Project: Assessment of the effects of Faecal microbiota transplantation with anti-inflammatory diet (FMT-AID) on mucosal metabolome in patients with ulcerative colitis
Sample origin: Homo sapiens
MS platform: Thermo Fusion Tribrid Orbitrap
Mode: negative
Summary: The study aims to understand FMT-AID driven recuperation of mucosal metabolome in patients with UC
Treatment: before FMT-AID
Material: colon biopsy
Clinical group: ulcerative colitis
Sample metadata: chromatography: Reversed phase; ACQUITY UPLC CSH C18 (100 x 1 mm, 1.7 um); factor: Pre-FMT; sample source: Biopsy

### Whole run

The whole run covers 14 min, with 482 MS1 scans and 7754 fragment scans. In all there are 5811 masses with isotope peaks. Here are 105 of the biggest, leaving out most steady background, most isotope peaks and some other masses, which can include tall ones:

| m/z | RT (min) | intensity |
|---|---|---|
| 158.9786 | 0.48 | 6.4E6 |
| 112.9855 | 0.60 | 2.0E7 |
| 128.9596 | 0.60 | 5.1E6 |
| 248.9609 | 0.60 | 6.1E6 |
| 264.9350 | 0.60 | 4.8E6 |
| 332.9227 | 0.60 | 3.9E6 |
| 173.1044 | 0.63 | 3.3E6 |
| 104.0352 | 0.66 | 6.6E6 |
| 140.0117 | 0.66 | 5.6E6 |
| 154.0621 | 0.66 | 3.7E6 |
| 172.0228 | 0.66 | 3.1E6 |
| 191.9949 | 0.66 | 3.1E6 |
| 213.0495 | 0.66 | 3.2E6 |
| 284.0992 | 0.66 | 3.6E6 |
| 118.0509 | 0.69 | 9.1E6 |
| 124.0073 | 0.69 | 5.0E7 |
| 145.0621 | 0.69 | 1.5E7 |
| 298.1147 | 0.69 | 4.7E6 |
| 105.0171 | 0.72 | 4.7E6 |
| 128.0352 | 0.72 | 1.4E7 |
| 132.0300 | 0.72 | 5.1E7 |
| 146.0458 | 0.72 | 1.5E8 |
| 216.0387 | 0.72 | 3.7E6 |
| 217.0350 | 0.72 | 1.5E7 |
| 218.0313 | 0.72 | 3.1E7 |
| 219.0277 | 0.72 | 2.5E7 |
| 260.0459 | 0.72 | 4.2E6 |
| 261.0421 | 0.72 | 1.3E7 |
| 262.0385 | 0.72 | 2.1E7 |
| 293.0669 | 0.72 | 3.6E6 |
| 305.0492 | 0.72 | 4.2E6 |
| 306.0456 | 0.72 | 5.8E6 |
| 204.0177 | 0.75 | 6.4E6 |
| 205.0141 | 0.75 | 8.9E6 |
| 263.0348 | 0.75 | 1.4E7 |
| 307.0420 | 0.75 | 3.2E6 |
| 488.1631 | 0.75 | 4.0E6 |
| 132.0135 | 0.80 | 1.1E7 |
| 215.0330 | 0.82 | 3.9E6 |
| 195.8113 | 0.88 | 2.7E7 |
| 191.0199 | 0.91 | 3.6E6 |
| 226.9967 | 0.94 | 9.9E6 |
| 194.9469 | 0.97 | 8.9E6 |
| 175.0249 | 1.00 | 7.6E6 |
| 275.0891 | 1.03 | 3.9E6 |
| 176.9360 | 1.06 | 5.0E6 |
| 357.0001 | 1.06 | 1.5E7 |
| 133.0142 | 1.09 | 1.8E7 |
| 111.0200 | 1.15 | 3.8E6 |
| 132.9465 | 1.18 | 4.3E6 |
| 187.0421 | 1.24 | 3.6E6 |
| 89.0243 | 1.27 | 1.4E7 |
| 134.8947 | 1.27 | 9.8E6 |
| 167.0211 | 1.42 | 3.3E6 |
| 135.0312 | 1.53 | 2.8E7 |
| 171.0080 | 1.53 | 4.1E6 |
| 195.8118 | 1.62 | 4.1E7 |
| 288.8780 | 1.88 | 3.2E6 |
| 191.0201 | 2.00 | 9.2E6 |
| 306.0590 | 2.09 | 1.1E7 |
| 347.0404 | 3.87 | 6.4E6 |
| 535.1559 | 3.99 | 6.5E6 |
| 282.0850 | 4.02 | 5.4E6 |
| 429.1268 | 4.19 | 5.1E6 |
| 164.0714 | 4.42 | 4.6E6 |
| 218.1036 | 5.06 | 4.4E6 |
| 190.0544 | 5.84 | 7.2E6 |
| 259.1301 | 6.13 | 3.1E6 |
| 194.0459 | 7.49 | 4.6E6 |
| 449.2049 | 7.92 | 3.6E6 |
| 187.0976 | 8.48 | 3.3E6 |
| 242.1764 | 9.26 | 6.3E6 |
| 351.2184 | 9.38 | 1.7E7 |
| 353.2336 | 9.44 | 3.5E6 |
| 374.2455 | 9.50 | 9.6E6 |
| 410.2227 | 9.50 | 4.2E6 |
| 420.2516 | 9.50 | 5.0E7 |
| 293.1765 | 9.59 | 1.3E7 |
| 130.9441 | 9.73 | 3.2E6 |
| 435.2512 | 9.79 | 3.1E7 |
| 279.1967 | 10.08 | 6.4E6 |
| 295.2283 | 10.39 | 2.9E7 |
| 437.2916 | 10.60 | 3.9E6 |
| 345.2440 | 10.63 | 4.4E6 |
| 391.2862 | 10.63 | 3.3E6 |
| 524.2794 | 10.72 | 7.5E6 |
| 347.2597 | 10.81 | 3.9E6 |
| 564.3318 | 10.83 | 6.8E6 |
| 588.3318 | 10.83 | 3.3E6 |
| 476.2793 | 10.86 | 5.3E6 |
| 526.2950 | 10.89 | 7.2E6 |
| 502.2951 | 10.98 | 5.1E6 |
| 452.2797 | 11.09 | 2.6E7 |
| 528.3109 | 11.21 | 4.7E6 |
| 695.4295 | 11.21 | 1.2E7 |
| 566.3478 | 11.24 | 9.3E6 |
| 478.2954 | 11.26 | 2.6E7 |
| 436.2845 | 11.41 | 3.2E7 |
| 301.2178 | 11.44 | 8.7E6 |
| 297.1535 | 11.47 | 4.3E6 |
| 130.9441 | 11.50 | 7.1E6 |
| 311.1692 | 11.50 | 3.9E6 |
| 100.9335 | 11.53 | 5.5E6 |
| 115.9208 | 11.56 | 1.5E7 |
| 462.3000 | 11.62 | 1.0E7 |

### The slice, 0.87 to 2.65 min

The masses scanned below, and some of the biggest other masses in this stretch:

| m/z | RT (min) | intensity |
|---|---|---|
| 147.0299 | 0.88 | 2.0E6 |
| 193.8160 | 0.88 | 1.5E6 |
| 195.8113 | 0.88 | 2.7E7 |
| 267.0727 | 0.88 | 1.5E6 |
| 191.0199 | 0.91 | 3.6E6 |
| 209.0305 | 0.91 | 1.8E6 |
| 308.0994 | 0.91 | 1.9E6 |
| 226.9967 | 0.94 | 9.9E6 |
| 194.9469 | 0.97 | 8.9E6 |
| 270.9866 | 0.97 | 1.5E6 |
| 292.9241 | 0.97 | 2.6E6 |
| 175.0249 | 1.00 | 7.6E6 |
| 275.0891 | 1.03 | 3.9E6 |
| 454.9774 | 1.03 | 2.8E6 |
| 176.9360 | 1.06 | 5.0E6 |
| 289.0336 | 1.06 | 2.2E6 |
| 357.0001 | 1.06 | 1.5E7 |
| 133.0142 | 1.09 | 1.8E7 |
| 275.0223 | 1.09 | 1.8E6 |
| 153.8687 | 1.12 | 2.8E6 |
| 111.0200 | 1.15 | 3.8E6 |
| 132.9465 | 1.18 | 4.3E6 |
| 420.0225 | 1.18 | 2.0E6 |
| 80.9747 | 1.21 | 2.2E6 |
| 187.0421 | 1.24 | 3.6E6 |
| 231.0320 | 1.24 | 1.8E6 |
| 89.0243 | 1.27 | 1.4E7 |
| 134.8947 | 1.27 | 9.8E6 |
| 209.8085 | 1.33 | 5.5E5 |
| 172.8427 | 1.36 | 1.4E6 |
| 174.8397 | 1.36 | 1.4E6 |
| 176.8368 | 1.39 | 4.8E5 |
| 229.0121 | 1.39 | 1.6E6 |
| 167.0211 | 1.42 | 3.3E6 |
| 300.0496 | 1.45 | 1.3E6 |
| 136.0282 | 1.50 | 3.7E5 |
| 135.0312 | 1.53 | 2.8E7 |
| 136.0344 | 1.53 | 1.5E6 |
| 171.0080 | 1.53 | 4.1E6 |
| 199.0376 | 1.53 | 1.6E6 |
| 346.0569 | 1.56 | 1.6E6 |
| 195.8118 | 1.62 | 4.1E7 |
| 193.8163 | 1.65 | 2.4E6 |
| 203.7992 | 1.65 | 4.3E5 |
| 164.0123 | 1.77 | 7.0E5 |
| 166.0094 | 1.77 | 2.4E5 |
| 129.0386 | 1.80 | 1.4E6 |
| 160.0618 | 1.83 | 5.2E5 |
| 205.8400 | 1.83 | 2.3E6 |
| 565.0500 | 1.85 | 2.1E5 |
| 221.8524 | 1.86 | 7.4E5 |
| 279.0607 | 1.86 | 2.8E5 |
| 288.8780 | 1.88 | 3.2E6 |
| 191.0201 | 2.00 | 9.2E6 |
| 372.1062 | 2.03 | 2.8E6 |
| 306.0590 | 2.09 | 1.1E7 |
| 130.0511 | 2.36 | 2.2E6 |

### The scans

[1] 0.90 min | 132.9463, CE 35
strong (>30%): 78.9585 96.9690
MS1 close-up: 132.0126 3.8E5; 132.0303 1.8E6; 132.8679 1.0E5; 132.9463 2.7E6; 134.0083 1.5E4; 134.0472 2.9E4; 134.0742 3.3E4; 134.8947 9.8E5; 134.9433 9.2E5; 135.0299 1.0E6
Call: Reads as inorganic or metal-containing ion. This scan alone may not settle the call. (p = 0.78)

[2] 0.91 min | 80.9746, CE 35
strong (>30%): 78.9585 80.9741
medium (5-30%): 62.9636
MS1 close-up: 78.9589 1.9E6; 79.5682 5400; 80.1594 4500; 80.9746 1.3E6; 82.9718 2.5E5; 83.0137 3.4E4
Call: Composition H2O3P-; not identified further. May be an in-source fragment.

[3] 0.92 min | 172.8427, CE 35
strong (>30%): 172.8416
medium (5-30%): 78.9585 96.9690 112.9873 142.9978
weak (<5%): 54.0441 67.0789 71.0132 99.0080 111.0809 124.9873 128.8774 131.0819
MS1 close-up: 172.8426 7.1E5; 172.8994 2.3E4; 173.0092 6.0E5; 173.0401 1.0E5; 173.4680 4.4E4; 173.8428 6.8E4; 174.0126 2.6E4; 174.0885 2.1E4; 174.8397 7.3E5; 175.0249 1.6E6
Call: Reads as inorganic or metal-containing ion. This scan alone may not settle the call. (p = 0.78) The spectrum may be mixed.

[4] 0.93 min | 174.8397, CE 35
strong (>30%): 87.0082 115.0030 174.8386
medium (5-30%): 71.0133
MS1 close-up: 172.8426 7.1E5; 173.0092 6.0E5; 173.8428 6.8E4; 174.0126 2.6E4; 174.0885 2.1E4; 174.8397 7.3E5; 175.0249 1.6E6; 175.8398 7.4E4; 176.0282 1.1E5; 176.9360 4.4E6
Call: Reads as inorganic or metal-containing ion. This scan alone may not settle the call. (p = 0.72) The spectrum may be mixed.

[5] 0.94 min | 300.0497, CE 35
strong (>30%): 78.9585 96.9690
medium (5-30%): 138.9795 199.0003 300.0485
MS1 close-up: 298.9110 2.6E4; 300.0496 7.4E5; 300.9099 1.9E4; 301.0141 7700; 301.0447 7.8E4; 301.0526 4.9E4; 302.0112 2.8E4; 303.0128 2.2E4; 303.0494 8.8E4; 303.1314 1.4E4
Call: [M-H]- of C8H16NO9P; best candidate, uncertain: N-Acetyl-D-Glucosamine 6-Phosphate, CC(=O)NC1C(O)OC(COP(=O)(O)O)C(O)C1O. (p = 0.61). Class: Organooxygen compounds.
Chance of each structure for C8H16NO9P [M-H]-: 0.61 N-Acetyl-D-Glucosamine 6-Phosphate, CC(=O)NC1C(O)OC(COP(=O)(O)O)C(O)C1O; 0.07 CC(=O)NC(C=O)C(O)C(O)C(O)COP(=O)(O)O; 0.32 not listed
Peaks: m/z 78.9585 O3P-; m/z 96.9690 H2O4P-; m/z 138.9795 C2H4O5P-; m/z 199.0003 C4H8O7P-; m/z 300.0485 C8H15NO9P- precursor

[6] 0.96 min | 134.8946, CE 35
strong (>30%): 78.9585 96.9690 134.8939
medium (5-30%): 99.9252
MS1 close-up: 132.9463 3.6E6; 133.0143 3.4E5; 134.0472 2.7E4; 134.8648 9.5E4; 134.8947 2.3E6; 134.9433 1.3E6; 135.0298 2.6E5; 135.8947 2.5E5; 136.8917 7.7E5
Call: Reads as inorganic or metal-containing ion. (p = 0.80)

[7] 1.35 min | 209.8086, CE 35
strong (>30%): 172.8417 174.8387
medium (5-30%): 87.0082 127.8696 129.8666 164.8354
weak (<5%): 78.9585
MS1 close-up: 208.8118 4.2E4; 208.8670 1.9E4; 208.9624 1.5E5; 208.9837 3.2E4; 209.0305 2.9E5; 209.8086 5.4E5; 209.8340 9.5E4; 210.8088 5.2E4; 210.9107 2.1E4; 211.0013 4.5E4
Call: Reads as inorganic or metal-containing ion. (p = 0.80)

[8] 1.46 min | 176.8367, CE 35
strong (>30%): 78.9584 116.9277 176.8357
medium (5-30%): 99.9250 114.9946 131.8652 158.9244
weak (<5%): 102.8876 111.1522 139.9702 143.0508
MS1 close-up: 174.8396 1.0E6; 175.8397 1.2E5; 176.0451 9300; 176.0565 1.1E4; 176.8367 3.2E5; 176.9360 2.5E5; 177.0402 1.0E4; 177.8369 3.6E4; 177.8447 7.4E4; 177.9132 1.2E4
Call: Reads as inorganic or metal-containing ion. (p = 0.80)

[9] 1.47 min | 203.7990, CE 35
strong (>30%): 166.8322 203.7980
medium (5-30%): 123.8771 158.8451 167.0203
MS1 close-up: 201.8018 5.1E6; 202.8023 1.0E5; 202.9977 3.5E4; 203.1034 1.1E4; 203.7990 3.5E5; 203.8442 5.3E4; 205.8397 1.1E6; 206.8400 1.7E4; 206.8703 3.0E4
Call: Reads as inorganic or metal-containing ion. (p = 0.80)

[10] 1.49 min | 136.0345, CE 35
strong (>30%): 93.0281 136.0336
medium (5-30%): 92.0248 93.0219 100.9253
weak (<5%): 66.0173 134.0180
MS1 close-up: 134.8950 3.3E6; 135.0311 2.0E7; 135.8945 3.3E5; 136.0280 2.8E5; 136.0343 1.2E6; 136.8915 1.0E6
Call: Composition C5H3N4O-; not identified further. The selected precursor is its M+1 isotope peak.

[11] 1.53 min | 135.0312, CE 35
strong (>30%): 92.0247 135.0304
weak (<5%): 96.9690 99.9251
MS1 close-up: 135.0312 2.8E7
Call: Composition C5H3N4O-; not identified further. This scan alone may not settle the call. (p = 0.98).
Peaks: m/z 92.0247 C4H2N3-; m/z 135.0304 C5H3N4O- precursor

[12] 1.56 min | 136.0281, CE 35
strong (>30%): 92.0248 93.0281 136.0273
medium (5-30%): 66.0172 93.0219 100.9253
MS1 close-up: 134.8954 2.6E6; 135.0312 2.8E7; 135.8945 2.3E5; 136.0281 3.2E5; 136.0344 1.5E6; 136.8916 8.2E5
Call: Unknown. The spectrum may be mixed.

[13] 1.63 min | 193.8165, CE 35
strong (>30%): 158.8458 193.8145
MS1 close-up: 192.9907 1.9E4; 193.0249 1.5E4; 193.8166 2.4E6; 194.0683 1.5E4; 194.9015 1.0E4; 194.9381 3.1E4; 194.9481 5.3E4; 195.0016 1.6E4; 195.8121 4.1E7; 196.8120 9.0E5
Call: Reads as inorganic or metal-containing ion. This scan alone may not settle the call. (p = 0.75)

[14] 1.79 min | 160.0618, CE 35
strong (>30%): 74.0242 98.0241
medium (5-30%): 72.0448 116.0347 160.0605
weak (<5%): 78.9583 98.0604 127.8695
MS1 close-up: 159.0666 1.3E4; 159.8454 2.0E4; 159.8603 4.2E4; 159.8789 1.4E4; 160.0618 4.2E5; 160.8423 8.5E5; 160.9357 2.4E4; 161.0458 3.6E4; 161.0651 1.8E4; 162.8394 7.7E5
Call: C6H10NO4-; most likely C6H11NO4 as [M-H]-. No structure assigned. (p = 1.00). Class: Carboxylic acids and derivatives.
Chance of each structure for C6H11NO4 [M-H]-: 0.26 N-acetyl-threonine, CC(=O)NC(C(=O)O)C(C)O; 0.05 3-hydroxybutyroyl glycine, CC(O)CC(=O)NCC(=O)O; 0.69 not listed
Peaks: m/z 72.0448 C3H6NO-; m/z 74.0242 C2H4NO2-; m/z 98.0241 C4H4NO2-; m/z 98.0604 C5H8NO-; m/z 116.0347 C4H6NO3-; m/z 160.0605 C6H10NO4- precursor

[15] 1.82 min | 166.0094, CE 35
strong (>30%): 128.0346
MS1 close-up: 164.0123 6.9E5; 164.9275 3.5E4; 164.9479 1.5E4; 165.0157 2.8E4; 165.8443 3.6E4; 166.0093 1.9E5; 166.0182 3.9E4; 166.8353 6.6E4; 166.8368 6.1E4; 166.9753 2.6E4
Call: Composition C5H7ClNO3-; not identified further. The selected precursor is its M+2 isotope peak. (p = 0.91)

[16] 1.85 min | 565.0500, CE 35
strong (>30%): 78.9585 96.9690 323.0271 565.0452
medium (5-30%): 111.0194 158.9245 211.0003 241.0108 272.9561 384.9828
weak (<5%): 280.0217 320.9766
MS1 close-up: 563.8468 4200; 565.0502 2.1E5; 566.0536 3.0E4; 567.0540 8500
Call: C15H23N2O17P2-; most likely C15H24N2O17P2 as [M-H]-. No structure assigned. (p = 1.00).
Peaks: m/z 78.9585 O3P-; m/z 96.9690 H2O4P-; m/z 111.0194 C4H3N2O2-; m/z 211.0003 C5H8O7P-; m/z 241.0108 C6H10O8P-; m/z 280.0217 C8H11NO8P-; m/z 320.9766 C6H11O11P2-; m/z 384.9828 C9H11N2O11P2-; m/z 565.0452 C15H23N2O17P2- precursor

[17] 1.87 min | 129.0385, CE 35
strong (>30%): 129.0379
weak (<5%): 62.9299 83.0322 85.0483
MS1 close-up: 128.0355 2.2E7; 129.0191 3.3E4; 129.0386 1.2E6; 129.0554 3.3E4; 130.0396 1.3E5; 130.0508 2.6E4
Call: Composition C5H6NO3-; not identified further. The selected precursor is its M+1 isotope peak.

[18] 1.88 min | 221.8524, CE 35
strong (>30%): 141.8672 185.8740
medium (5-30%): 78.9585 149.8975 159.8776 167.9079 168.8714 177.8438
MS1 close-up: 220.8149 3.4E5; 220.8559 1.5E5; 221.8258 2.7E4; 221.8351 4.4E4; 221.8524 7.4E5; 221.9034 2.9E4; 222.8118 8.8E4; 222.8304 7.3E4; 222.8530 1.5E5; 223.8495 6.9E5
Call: Reads as inorganic or metal-containing ion. (p = 0.80)

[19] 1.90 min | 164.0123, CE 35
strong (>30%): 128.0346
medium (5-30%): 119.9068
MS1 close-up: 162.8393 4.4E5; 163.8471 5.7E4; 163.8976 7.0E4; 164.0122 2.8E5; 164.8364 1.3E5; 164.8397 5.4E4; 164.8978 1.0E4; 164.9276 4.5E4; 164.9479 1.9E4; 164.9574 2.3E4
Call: Composition C5H7ClNO3-; not identified further. (p = 0.99).
Chance of each structure: 0.28 Pyroglutamic acid, O=C1CCC(C(=O)O)N1 as [M+Cl]-; 0.14 2-amino-5-chloro-5-oxopentanoic acid, NC(CCC(=O)Cl)C(=O)O as [M-H]-; 0.06 4-(carbonochloridoylamino)butanoic acid, O=C(O)CCCNC(=O)Cl as [M-H]-; 0.03 4-Oxoproline, O=C1CNC(C(=O)O)C1 as [M+Cl]-; 0.49 not listed
Peaks: m/z 128.0346 C5H6NO3-

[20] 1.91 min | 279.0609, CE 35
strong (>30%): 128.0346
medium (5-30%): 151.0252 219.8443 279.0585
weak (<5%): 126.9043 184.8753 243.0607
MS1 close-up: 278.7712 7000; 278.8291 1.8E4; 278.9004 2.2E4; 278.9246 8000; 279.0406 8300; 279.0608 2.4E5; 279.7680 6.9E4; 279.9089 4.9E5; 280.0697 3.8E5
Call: Tentative composition C10H12N2NaO6-. Another ion of the same compound would help confirm this. (p = 0.84).
Peaks: m/z 128.0346 C5H6NO3-; m/z 243.0607 C9H11N2O6-; m/z 279.0585 C10H12N2NaO6- precursor

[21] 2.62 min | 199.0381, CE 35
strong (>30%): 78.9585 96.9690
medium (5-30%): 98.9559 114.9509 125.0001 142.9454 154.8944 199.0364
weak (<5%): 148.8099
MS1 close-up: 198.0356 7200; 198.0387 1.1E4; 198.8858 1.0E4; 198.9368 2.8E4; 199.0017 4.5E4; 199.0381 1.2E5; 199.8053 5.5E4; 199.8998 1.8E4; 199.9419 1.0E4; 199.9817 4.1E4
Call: Tentative composition C5H12O6P-. (p = 0.87).
Peaks: m/z 78.9585 O3P-; m/z 96.9690 H2O4P-; m/z 125.0001 C2H6O4P-; m/z 199.0364 C5H12O6P- precursor

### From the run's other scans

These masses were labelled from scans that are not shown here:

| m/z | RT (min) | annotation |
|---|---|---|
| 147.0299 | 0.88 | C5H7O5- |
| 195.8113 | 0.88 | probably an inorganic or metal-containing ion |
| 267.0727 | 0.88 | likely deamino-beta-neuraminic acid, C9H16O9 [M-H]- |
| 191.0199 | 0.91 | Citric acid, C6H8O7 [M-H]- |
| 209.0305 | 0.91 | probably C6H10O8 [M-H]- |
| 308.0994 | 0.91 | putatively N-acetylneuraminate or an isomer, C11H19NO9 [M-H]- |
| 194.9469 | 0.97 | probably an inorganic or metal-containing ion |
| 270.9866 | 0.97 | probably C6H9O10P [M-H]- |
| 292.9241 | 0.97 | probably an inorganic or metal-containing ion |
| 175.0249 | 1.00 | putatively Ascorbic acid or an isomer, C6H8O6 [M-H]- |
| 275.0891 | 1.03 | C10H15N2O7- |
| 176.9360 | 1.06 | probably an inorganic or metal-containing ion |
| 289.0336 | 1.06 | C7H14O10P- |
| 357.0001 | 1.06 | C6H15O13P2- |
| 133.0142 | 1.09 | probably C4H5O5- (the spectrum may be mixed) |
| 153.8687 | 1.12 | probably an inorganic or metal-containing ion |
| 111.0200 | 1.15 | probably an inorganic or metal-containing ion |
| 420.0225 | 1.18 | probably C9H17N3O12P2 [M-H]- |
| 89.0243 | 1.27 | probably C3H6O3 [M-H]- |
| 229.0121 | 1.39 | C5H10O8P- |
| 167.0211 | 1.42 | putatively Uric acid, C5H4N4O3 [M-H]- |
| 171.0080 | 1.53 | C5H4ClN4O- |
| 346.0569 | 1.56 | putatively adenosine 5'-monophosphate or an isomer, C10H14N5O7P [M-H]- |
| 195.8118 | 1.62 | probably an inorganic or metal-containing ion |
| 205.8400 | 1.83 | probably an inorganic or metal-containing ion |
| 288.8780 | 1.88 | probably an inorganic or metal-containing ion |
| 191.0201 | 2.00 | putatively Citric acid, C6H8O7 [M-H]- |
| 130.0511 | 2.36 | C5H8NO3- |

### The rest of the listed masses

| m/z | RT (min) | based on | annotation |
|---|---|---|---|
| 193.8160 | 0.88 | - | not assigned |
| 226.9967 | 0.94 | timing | probably [M+Cl]- of the molecule that gives 191.0199 (Citric acid) |
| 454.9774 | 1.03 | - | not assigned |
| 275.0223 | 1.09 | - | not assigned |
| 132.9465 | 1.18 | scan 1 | probably an inorganic or metal-containing ion |
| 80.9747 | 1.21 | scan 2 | probably H2O3P- |
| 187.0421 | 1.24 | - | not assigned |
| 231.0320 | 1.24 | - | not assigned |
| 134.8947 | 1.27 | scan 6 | probably an inorganic or metal-containing ion |
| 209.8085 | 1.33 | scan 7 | probably an inorganic or metal-containing ion |
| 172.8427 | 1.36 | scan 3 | probably an inorganic or metal-containing ion |
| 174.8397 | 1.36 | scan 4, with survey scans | probably an isotope peak of 172.8427 |
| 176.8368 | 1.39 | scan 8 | probably an inorganic or metal-containing ion |
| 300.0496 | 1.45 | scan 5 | tentatively N-Acetyl-D-Glucosamine 6-Phosphate, C8H16NO9P [M-H]- |
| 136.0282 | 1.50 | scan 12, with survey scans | probably an isotope peak of 135.0312 |
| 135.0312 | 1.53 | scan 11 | probably C5H3N4O- |
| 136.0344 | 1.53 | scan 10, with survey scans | probably an isotope peak of 135.0312 |
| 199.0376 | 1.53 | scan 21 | tentatively C5H12O6P- |
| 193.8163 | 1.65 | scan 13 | probably an inorganic or metal-containing ion |
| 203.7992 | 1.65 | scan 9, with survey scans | probably an isotope peak of 201.8020 |
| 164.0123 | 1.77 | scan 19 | C5H7ClNO3- |
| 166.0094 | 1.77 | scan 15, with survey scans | probably an isotope peak of 164.0123 |
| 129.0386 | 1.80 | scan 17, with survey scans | probably an isotope peak of 128.0355 |
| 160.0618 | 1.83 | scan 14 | probably C6H11NO4 [M-H]- |
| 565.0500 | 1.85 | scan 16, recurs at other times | probably C15H24N2O17P2 [M-H]- (perhaps background, or a peak's tail) |
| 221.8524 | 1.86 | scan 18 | probably an inorganic or metal-containing ion |
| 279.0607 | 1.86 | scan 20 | tentatively C10H12N2NaO6- |
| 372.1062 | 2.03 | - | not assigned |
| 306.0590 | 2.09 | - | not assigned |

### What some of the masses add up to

- At 0.91 min, 2 masses probably come from one molecule, Citric acid (C6H8O7): 191.0199 [M-H]- and 226.9967 [M+Cl]-.